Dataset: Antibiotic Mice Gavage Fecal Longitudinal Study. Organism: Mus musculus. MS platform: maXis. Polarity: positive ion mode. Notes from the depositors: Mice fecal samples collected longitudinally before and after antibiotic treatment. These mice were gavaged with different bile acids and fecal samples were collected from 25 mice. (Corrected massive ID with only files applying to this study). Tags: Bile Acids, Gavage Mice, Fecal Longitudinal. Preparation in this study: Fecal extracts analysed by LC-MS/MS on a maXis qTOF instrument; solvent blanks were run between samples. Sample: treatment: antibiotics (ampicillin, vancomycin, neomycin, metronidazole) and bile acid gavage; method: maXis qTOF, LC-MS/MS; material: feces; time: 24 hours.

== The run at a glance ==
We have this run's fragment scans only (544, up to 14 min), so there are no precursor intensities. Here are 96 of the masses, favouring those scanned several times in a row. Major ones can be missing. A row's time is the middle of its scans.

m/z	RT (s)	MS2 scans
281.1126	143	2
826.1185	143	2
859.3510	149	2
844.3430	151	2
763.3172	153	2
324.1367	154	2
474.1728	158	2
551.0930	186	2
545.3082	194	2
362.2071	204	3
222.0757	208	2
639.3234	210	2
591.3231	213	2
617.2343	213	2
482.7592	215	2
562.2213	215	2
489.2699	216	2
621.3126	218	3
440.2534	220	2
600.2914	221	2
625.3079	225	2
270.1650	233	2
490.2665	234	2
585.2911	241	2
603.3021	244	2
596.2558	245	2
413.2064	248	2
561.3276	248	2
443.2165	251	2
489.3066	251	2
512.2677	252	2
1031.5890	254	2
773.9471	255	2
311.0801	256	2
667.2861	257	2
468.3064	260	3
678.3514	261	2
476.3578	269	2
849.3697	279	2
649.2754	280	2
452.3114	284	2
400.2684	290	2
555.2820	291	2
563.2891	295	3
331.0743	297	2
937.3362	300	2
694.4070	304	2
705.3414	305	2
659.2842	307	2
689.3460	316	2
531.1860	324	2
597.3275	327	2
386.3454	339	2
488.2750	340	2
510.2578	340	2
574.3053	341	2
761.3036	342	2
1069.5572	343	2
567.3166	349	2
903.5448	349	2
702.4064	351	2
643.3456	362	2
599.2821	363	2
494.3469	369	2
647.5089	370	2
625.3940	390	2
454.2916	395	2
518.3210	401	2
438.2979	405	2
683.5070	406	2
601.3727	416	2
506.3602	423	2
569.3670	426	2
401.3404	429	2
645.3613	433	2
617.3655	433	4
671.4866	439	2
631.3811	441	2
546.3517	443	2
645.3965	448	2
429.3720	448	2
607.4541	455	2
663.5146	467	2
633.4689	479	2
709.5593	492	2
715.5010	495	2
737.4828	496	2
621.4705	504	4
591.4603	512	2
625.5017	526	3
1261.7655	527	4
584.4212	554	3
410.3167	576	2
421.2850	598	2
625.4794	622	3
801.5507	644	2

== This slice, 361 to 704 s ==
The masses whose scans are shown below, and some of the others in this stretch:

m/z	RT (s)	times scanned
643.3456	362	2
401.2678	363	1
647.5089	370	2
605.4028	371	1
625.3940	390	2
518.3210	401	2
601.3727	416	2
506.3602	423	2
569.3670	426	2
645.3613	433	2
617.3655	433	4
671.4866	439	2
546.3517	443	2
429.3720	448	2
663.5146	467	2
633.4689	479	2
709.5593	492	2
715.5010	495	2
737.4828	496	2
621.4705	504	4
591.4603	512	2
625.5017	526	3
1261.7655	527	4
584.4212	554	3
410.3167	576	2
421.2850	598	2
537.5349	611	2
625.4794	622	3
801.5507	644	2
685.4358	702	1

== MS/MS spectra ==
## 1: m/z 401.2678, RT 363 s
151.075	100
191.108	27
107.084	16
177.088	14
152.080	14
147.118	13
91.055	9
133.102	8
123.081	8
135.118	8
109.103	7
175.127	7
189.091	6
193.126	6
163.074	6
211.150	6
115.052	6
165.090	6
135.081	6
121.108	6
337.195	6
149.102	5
Ion formula C25H37O4+; adduct and structure open. (p = 0.99).
Assigned peaks:
  m/z 91.055 C7H7+
  m/z 123.081 C8H11O+
  m/z 133.102 C10H13+
  m/z 135.081 C9H11O+
  m/z 147.118 C11H15+
  m/z 151.075 C9H11O2+
  m/z 189.091 C12H13O2+
  m/z 191.108 C12H15O2+
Chance of each structure for C25H36O4 [M+H]+:
  11'-carboxy-gamma-tocotrienol, CC(=CCCC1(C)CCc2cc(O)c(C)c(C)c2O1)CCC=C(C)CCC(=O)O, p=0.16
  something else, p=0.84

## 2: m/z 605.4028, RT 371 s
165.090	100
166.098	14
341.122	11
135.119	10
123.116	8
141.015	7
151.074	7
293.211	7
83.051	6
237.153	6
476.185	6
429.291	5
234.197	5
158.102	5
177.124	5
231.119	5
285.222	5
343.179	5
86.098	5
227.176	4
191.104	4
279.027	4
Ion formula C35H57O8+; adduct and structure open. (p = 0.94). Class: Prenol lipids.
Assigned peaks:
  m/z 165.090 C10H13O2+
  m/z 166.098 C10H14O2+•
  m/z 285.222 C20H29O+
  m/z 293.211 C18H29O3+
  m/z 341.122 C16H21O8+

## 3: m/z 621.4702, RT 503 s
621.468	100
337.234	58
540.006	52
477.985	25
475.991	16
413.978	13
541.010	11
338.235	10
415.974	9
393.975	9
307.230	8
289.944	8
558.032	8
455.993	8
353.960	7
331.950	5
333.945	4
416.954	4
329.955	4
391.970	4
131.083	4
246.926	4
Best ion formula, uncertain: C35H66NaO7+. A better scan would help confirm this.

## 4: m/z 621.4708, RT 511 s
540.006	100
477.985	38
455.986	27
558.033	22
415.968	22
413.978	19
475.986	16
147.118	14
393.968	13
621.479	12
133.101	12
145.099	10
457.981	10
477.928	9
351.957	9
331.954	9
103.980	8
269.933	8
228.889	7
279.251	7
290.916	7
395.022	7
Best ion formula, uncertain: C35H66NaO7+. A better scan would help confirm this. Much of the strong signal is not assigned to this ion.

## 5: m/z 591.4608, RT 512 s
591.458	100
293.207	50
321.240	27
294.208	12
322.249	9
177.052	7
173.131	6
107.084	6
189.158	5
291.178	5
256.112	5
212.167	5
Best ion formula, uncertain: C34H64NaO6+. A better scan would help confirm this.

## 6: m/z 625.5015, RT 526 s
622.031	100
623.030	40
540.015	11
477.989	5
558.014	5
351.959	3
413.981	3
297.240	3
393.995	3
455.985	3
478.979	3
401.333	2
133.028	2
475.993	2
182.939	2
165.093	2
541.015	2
Best ion formula, uncertain: C37H69O7+. This ion alone may not settle the call. Much of the strong signal is not assigned to this ion.

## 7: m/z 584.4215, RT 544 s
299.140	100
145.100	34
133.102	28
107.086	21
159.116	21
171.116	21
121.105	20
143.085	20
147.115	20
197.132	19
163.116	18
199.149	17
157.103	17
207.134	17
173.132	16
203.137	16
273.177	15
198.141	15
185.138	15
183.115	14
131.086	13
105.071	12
By mass alone: 173.132 C13H17+, 133.102 C10H13+, 131.086 C10H11+, 107.086 C8H11+. Formula: undetermined. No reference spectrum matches.

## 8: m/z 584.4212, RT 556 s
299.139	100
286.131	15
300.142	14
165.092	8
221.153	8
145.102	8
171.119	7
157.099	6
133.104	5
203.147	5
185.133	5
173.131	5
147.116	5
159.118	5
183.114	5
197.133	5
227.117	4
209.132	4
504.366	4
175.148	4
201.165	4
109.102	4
By mass alone: 165.092 C10H13O2+, 147.116 C11H15+. Formula: undetermined. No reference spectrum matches.

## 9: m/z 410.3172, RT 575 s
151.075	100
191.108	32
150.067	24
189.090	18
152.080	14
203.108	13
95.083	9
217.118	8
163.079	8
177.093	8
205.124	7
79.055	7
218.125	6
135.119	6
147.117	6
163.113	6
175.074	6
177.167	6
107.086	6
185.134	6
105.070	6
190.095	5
By mass alone: 147.117 C11H15+, 107.086 C8H11+, 105.070 C8H9+. Formula: undetermined. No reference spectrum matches.

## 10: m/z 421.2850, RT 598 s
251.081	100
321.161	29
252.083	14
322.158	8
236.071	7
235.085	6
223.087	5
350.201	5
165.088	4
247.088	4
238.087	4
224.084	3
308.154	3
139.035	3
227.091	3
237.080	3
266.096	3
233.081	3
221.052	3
Best ion formula, uncertain: C27H37N2O2+. A better scan would help confirm this. (p = 0.73).
Assigned peaks:
  m/z 223.087 C14H11N2O+
  m/z 236.071 C15H10NO2+
  m/z 238.087 C15H12NO2+
  m/z 251.081 C15H11N2O2+
  m/z 321.161 C20H21N2O2+
Chance of each structure for C27H36N2O2 [M+H]+:
  1-(2-ethylhexylamino)-4-(pentylamino)anthracene-9,10-dione, CCCCCNc1ccc(NCC(CC)CCCC)c2c1C(=O)c1ccccc1C2=O, p=0.08
  CCCCCCCCNc1ccc(NCCCCC)c2c1C(=O)c1ccccc1C2=O (in silico), p=0.06
  something else, p=0.86

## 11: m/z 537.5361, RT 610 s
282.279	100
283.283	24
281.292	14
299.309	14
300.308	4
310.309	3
Likely formula C34H68N2O2 ([M+H]+, ion C34H69N2O2+). A better scan would help confirm this. (p = 0.89).
Assigned peaks:
  m/z 282.279 C18H36NO+
Chance of each structure for C34H68N2O2 [M+H]+:
  N-[2-(hexadecanoylamino)ethyl]hexadecanamide, CCCCCCCCCCCCCCCC(=O)NCCNC(=O)CCCCCCCCCCCCCCC, p=0.41
  something else, p=0.59

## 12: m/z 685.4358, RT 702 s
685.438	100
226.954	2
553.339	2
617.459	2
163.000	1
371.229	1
Best ion formula, uncertain: C42H63NaO4P+. This ion alone may not settle the call.

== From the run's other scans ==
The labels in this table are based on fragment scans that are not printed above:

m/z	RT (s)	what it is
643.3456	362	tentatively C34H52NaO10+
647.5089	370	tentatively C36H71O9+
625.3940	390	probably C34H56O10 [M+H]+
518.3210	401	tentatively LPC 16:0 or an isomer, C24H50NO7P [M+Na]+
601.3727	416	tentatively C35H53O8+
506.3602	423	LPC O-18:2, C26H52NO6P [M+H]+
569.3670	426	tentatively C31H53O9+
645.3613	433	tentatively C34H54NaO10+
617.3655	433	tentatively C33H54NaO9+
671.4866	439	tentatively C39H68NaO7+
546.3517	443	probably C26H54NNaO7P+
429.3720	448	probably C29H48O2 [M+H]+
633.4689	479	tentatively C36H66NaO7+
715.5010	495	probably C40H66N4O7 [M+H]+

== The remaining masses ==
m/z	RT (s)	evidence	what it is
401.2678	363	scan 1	C25H37O4+
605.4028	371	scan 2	C35H57O8+
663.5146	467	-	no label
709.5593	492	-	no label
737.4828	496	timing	probably [M+Na]+ of the molecule that gives 715.5010 (C40H66N4O7)
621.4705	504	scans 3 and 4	tentatively C35H66NaO7+
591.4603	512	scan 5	tentatively C34H64NaO6+
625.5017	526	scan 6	tentatively C37H69O7+ (the spectrum may be mixed)
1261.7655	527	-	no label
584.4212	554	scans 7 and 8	no label
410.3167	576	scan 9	no label
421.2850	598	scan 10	tentatively C27H37N2O2+
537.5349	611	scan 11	probably C34H68N2O2 [M+H]+
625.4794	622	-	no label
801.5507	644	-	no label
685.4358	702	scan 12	tentatively C42H63NaO4P+

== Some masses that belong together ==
- At 495 s, 2 masses probably come from one molecule, C40H66N4O7: 715.5010 [M+H]+ and 737.4828 [M+Na]+.